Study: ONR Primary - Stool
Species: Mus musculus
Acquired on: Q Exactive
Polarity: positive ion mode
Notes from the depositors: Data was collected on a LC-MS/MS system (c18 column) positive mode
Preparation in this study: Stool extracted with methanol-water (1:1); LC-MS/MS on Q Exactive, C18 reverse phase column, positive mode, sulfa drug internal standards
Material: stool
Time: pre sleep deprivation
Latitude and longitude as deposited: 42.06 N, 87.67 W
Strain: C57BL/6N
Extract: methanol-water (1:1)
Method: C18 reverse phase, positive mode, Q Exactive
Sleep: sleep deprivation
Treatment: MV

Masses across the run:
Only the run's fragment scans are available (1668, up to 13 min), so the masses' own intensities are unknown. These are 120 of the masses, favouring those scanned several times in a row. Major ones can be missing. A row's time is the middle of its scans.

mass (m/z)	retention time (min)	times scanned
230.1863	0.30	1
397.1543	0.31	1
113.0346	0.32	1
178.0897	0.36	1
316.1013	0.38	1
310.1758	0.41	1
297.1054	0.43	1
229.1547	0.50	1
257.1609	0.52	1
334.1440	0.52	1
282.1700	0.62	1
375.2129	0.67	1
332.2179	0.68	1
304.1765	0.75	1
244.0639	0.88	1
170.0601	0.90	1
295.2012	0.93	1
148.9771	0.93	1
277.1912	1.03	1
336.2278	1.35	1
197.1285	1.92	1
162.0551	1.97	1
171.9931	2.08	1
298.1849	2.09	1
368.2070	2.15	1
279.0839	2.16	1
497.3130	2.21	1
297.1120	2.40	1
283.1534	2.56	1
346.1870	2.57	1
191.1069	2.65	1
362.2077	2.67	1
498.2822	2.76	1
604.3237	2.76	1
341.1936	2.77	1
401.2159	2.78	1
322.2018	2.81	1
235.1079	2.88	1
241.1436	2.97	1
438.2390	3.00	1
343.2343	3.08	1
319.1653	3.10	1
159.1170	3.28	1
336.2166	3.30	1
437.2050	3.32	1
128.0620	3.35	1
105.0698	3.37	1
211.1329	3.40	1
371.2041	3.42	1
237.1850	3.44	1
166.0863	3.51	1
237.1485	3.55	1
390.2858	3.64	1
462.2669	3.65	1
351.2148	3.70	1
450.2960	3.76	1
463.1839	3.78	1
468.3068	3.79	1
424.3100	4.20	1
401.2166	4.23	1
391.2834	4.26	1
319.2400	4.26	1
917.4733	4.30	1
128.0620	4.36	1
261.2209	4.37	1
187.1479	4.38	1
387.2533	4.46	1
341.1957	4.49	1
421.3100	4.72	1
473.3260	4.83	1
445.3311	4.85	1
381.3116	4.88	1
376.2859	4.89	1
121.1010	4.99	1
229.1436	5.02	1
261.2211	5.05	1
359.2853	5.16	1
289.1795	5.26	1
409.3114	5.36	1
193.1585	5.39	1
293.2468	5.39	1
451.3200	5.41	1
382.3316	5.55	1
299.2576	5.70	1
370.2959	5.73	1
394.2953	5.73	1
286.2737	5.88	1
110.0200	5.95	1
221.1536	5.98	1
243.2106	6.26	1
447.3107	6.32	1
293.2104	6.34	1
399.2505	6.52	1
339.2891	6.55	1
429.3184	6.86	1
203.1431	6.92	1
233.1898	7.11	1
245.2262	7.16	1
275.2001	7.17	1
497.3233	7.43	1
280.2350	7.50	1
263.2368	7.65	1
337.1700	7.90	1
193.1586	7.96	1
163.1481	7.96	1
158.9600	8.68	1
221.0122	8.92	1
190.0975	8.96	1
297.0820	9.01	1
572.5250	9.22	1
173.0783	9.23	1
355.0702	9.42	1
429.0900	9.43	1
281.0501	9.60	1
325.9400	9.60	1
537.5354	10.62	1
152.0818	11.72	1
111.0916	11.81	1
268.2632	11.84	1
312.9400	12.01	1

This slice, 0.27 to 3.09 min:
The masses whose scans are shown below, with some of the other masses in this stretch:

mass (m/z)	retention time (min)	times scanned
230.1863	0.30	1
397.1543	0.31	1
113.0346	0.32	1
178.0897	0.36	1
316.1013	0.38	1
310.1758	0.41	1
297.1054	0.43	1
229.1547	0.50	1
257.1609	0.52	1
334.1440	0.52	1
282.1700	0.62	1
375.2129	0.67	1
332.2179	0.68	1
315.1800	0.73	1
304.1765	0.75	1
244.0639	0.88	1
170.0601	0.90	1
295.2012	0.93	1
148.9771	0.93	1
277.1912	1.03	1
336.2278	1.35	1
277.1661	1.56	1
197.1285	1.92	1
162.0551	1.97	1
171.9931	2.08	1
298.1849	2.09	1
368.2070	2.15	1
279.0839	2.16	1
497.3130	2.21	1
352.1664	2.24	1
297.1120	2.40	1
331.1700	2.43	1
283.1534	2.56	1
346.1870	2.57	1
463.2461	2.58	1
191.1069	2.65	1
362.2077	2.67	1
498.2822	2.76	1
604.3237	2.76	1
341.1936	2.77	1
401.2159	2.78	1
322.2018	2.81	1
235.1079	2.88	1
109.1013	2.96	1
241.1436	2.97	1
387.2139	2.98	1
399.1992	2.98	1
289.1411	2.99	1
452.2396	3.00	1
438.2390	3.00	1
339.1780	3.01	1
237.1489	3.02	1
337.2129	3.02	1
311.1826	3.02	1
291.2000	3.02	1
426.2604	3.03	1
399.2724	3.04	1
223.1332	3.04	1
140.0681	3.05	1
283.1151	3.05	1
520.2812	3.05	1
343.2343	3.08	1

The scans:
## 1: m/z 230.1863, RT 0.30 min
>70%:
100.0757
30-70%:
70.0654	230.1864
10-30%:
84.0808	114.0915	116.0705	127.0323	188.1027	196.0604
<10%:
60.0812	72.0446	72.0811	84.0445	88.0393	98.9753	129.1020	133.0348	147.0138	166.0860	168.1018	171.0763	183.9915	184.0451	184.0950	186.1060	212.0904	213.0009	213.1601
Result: Ion C11H24N3O2+, likely [M+H]+ of C11H23N3O2; structure open.
Assigned peaks: 60.0812 C3H10N+ | 70.0654 C4H8N+ | 72.0446 C3H6NO+ | 72.0811 C4H10N+ | 84.0445 C4H6NO+ | 84.0808 C5H10N+ | 88.0393 C3H6NO2+ | 100.0757 C5H10NO+ | 114.0915 C6H12NO+ | 116.0705 C5H10NO2+ | 129.1020 C6H13N2O+ | 213.1601 C11H21N2O2+ (NH3 lost) | 230.1864 precursor

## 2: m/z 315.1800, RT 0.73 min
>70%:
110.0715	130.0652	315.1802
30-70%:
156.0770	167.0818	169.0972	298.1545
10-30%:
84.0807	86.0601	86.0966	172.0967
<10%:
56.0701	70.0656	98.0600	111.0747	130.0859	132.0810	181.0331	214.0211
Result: Ion C17H23N4O2+, likely [M+H]+ of C17H22N4O2; structure open.
Assigned peaks: 70.0656 C4H8N+ | 84.0807 C5H10N+ | 86.0601 C4H8NO+ | 86.0966 C5H12N+ | 98.0600 C5H8NO+ | 110.0715 C5H8N3+ | 130.0652 C9H8N+ | 130.0859 C6H12NO2+ | 132.0810 C9H10N+ | 156.0770 C6H10N3O2+ | 167.0818 C8H11N2O2+ | 169.0972 C8H13N2O2+ | 298.1545 C17H20N3O2+ (NH3 lost) | 315.1802 precursor

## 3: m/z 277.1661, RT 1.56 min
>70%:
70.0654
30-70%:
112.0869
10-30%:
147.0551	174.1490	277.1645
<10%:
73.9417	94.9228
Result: Tentative formulas, best first: C14H21N4O2+ 0.69. If right, neutral C14H20N4O2, [M+H]+. If C14H21N4O2+: fragments: 147.0551 C8H7N2O+, 112.0869 C5H10N3+, 70.0654 C4H8N+.

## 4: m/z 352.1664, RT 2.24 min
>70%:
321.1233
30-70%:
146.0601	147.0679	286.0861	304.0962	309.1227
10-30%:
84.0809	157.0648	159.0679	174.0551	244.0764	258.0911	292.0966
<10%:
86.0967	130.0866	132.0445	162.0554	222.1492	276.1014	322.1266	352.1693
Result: Fragments with one fitting formula: 130.0866 C6H12NO2+, 86.0967 C5H12N+, 84.0809 C5H10N+. Often a marker: 84.0809 (lysine or pipecolate immonium); isomers are possible.

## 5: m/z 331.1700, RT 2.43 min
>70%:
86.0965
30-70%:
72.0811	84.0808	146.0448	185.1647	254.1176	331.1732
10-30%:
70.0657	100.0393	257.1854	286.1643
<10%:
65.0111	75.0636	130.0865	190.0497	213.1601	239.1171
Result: Fragments with one fitting formula: 130.0865 C6H12NO2+, 100.0393 C4H6NO2+, 86.0965 C5H12N+, 84.0808 C5H10N+, 72.0811 C4H10N+, 70.0657 C4H8N+. Often a marker: 86.0965 (leucine or isoleucine immonium), 84.0808 (lysine or pipecolate immonium), 70.0657 (proline immonium); isomers are possible.

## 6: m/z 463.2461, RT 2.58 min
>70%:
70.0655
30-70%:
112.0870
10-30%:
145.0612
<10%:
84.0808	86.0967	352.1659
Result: Fragments with one fitting formula: 145.0612 C5H9N2O3+, 112.0870 C5H10N3+, 86.0967 C5H12N+, 84.0808 C5H10N+, 70.0655 C4H8N+. Often a marker: 70.0655 (proline immonium); isomers are possible.

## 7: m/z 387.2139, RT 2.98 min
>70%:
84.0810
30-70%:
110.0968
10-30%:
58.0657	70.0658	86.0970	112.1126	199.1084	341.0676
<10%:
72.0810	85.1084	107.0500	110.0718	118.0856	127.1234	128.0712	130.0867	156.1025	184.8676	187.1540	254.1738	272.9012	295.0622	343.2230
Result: Tentative formulas, best first: C19H27N6O3+ 0.16. Fragments with one fitting formula: 156.1025 C8H14NO2+, 130.0867 C6H12NO2+, 127.1234 C7H15N2+, 112.1126 C7H14N+, 110.0968 C7H12N+, 86.0970 C5H12N+, 84.0810 C5H10N+, 70.0658 C4H8N+, 58.0657 C3H8N+. Often a marker: 84.0810 (lysine or pipecolate immonium), 70.0658 (proline immonium); isomers are possible.

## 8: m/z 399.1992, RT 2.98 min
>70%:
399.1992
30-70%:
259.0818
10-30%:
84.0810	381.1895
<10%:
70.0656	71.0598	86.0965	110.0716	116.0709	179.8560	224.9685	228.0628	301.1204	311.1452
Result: Losses from the precursor: H2O to 381.1895. Fragments with one fitting formula: 116.0709 C5H10NO2+, 110.0716 C5H8N3+, 86.0965 C5H12N+, 84.0810 C5H10N+, 71.0598 C3H7N2+, 70.0656 C4H8N+. Often a marker: 84.0810 (lysine or pipecolate immonium), 70.0656 (proline immonium); isomers are possible.

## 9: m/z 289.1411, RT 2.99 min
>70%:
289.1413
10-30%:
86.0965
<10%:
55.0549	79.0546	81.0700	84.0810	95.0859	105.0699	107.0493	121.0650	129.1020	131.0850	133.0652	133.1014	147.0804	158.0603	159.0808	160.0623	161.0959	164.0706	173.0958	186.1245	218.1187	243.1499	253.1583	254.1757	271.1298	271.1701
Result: Losses from the precursor: H2O to 271.1298. Fragments with one fitting formula: 133.1014 C10H13+, 131.0850 C10H11+, 129.1020 C6H13N2O+, 121.0650 C8H9O+, 107.0493 C7H7O+, 105.0699 C8H9+, 95.0859 C7H11+, 86.0965 C5H12N+, 84.0810 C5H10N+, 81.0700 C6H9+, 79.0546 C6H7+, 55.0549 C4H7+. Often a marker: 86.0965 (leucine or isoleucine immonium), 84.0810 (lysine or pipecolate immonium); isomers are possible.

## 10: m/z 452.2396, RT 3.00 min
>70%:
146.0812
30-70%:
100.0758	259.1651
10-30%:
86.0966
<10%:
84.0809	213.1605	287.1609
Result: Ion C22H34N3O7+, likely [M+H]+ of C22H33N3O7; structure open.
Assigned peaks: 84.0809 C5H10N+ | 86.0966 C5H12N+ | 100.0758 C5H10NO+ | 146.0812 C6H12NO3+ | 213.1605 C11H21N2O2+ | 259.1651 C12H23N2O4+ | 287.1609 C13H23N2O5+

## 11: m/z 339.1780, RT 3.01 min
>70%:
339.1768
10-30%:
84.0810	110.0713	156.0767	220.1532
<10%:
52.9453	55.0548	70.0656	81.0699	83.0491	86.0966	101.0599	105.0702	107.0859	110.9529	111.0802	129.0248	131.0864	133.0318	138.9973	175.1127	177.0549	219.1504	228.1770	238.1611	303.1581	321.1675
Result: Losses from the precursor: H2O to 321.1675, 2 H2O to 303.1581. Fragments with one fitting formula: 156.0767 C6H10N3O2+, 111.0802 C7H11O+, 110.0713 C5H8N3+, 107.0859 C8H11+, 105.0702 C8H9+, 101.0599 C5H9O2+, 86.0966 C5H12N+, 84.0810 C5H10N+, 83.0491 C5H7O+, 81.0699 C6H9+, 70.0656 C4H8N+, 55.0548 C4H7+. Often a marker: 110.0713 (histidine immonium), 86.0966 (leucine or isoleucine immonium), 84.0810 (lysine or pipecolate immonium); isomers are possible.

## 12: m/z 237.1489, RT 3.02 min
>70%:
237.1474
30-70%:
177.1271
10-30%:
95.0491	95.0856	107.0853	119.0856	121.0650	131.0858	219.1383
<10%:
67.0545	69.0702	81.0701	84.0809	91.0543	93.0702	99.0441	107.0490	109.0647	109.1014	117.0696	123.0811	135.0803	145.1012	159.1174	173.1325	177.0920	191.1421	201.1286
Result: Losses from the precursor: H2O to 219.1383, 2 H2O to 201.1286, C2H4O2 to 177.1271, CH2O2 + H2O to 173.1325. Fragments with one fitting formula: 173.1325 C13H17+, 159.1174 C12H15+, 145.1012 C11H13+, 135.0803 C9H11O+, 131.0858 C10H11+, 123.0811 C8H11O+, 121.0650 C8H9O+, 119.0856 C9H11+, 117.0696 C9H9+, 109.1014 C8H13+, 109.0647 C7H9O+, 107.0853 C8H11+, 107.0490 C7H7O+, 99.0441 C5H7O2+, 95.0856 C7H11+, 95.0491 C6H7O+, 93.0702 C7H9+, 91.0543 C7H7+, 84.0809 C5H10N+, 81.0701 C6H9+, 69.0702 C5H9+, 67.0545 C5H7+. Often a marker: 91.0543 (benzyl or tropylium), 84.0809 (lysine or pipecolate immonium); isomers are possible.

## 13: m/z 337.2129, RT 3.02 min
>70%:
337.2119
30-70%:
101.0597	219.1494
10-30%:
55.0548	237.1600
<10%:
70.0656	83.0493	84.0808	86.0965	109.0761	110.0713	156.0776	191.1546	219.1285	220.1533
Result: Ion formula probably C18H29N2O4+. This scan alone may not settle the call.
Assigned peaks: 55.0548 C4H7+ | 70.0656 C4H8N+ | 83.0493 C5H7O+ | 84.0808 C5H10N+ | 86.0965 C5H12N+ | 101.0597 C5H9O2+ | 109.0761 C6H9N2+ | 191.1546 C12H19N2+ | 219.1494 C13H19N2O+ | 237.1600 C13H21N2O2+ | 337.2119 precursor

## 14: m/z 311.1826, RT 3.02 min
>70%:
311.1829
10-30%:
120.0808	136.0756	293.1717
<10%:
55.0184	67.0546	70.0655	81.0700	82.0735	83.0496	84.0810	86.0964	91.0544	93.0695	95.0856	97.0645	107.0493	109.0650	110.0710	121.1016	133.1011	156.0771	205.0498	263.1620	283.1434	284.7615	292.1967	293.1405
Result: Tentative formulas, best first: C13H23N6O3+ 0.89. If right, neutral C13H22N6O3, [M+H]+. If C13H23N6O3+: assigned ions: 293.1717 C13H21N6O2+, 263.1620 C12H19N6O+, 156.0771 C6H10N3O2+, 136.0756 C8H10NO+, 121.1016 C9H13+, 120.0808 C8H10N+, 110.0710 C5H8N3+, 109.0650 C7H9O+, 107.0493 C7H7O+, 97.0645 C6H9O+, 95.0856 C7H11+, 93.0695 C7H9+, 91.0544 C7H7+, 86.0964 C5H12N+, 84.0810 C5H10N+, 83.0496 C5H7O+, 81.0700 C6H9+, 70.0655 C4H8N+, 67.0546 C5H7+, 55.0184 C3H3O+. Losses from the precursor: H2O to 293.1717.

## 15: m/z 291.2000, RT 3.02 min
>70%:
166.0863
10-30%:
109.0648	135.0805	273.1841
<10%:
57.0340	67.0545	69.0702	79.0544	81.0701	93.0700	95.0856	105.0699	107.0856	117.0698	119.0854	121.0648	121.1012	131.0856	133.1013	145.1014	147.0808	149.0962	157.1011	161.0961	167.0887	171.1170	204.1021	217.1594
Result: Fragments with one fitting formula: 81.0701 C6H9+, 79.0544 C6H7+, 67.0545 C5H7+.

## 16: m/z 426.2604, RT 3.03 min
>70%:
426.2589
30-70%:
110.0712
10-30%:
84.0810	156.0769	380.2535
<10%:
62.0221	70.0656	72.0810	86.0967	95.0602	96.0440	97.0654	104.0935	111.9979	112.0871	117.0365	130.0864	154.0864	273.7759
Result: Tentative formulas, best first: C21H36N3O6+ 0.57. If right, neutral C21H35N3O6, [M+H]+. If C21H36N3O6+: fragments: 380.2535 C20H34N3O4+, 156.0769 C6H10N3O2+, 154.0864 C8H12NO2+, 130.0864 C6H12NO2+, 112.0871 C5H10N3+, 110.0712 C5H8N3+, 97.0654 C6H9O+, 96.0440 C5H6NO+, 95.0602 C5H7N2+, 86.0967 C5H12N+, 84.0810 C5H10N+, 72.0810 C4H10N+, 70.0656 C4H8N+.

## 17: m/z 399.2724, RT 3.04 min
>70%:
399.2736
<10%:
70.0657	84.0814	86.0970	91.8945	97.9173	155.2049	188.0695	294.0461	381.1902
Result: Fragments with one fitting formula: 86.0970 C5H12N+, 84.0814 C5H10N+, 70.0657 C4H8N+. Often a marker: 86.0970 (leucine or isoleucine immonium), 84.0814 (lysine or pipecolate immonium), 70.0657 (proline immonium); isomers are possible.

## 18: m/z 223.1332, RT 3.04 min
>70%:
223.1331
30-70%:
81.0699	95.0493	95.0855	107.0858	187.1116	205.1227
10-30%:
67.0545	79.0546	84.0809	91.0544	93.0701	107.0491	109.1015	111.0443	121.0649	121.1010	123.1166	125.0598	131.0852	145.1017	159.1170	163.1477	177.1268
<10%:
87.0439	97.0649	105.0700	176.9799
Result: Losses from the precursor: H2O to 205.1227, 2 H2O to 187.1116, CH2O2 to 177.1268, CH2O2 + H2O to 159.1170. Fragments with one fitting formula: 163.1477 C12H19+, 159.1170 C12H15+, 145.1017 C11H13+, 131.0852 C10H11+, 125.0598 C7H9O2+, 123.1166 C9H15+, 121.1010 C9H13+, 121.0649 C8H9O+, 111.0443 C6H7O2+, 109.1015 C8H13+, 107.0858 C8H11+, 107.0491 C7H7O+, 105.0700 C8H9+, 97.0649 C6H9O+, 95.0855 C7H11+, 95.0493 C6H7O+, 93.0701 C7H9+, 91.0544 C7H7+, 87.0439 C4H7O2+, 84.0809 C5H10N+, 81.0699 C6H9+, 79.0546 C6H7+, 67.0545 C5H7+. Often a marker: 91.0544 (benzyl or tropylium), 84.0809 (lysine or pipecolate immonium); isomers are possible.

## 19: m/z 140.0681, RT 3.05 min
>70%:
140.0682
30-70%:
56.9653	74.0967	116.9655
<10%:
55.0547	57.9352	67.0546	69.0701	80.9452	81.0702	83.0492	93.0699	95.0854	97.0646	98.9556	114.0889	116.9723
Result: Ion formula probably C5H11NNaO2+. The call may need more than this one scan.

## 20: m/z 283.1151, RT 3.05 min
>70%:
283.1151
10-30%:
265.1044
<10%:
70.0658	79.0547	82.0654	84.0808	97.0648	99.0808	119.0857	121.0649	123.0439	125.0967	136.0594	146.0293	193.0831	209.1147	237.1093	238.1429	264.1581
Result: Losses from the precursor: H2O to 265.1044, CH2O2 to 237.1093, C2H2O3 to 209.1147. Fragments with one fitting formula: 121.0649 C8H9O+, 119.0857 C9H11+, 97.0648 C6H9O+, 84.0808 C5H10N+, 82.0654 C5H8N+, 79.0547 C6H7+, 70.0658 C4H8N+. Often a marker: 84.0808 (lysine or pipecolate immonium), 70.0658 (proline immonium); isomers are possible.

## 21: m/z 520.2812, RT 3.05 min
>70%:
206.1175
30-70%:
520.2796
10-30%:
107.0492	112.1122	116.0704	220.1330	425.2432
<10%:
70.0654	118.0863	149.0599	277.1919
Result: Ion formula probably C30H38N3O5+. This scan alone may not settle the call.
Assigned peaks: 70.0654 C4H8N+ | 107.0492 C7H7O+ | 112.1122 C7H14N+ | 116.0704 C5H10NO2+ | 118.0863 C5H12NO2+ | 149.0599 C9H9O2+ | 206.1175 C12H16NO2+ | 220.1330 C13H18NO2+ | 277.1919 C16H25N2O2+ | 425.2432 C25H33N2O4+ (C5H5NO lost) | 520.2796 precursor

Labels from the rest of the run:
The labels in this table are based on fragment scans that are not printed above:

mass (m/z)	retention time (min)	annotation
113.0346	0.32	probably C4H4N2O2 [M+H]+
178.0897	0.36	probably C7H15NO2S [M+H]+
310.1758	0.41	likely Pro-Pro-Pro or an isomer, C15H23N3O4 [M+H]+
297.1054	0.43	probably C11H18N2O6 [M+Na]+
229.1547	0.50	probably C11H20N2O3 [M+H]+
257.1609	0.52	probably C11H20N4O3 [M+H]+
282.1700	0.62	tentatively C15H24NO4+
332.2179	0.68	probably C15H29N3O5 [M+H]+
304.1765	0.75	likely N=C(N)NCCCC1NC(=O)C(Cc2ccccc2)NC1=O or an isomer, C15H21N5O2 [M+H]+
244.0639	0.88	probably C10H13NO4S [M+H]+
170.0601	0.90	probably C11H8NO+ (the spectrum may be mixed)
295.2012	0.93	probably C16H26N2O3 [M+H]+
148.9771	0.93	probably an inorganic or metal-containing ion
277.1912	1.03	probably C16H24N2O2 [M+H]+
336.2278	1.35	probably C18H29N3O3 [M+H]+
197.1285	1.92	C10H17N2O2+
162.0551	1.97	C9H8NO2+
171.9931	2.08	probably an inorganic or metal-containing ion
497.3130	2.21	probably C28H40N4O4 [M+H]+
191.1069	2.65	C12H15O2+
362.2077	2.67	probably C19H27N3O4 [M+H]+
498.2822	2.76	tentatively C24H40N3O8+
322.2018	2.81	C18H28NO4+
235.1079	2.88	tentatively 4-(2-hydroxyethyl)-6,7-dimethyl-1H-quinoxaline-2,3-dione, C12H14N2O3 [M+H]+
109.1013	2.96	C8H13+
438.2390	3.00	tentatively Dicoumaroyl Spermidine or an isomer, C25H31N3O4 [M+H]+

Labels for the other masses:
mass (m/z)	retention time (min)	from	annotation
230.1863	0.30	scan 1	probably C11H23N3O2 [M+H]+
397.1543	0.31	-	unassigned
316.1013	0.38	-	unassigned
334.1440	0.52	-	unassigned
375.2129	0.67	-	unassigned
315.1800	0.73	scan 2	probably C17H22N4O2 [M+H]+
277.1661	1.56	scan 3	unassigned
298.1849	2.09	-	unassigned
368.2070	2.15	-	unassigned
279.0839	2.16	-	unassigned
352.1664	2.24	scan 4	unassigned
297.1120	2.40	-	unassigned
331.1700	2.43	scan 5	unassigned
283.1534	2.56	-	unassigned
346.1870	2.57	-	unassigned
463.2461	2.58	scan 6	unassigned
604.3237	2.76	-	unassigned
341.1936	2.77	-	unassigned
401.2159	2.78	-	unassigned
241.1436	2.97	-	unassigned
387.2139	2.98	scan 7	unassigned
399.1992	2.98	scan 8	unassigned
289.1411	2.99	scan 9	unassigned
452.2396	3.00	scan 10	probably C22H33N3O7 [M+H]+
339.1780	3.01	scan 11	unassigned
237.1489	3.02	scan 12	unassigned
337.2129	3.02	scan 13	tentatively C18H29N2O4+
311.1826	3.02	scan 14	unassigned
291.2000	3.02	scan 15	unassigned
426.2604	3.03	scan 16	unassigned
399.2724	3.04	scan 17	unassigned
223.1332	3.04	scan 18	unassigned
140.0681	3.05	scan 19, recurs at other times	tentatively C5H11NNaO2+ (perhaps background, or a peak's tail)
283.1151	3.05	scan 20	unassigned
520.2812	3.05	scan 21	tentatively C30H38N3O5+
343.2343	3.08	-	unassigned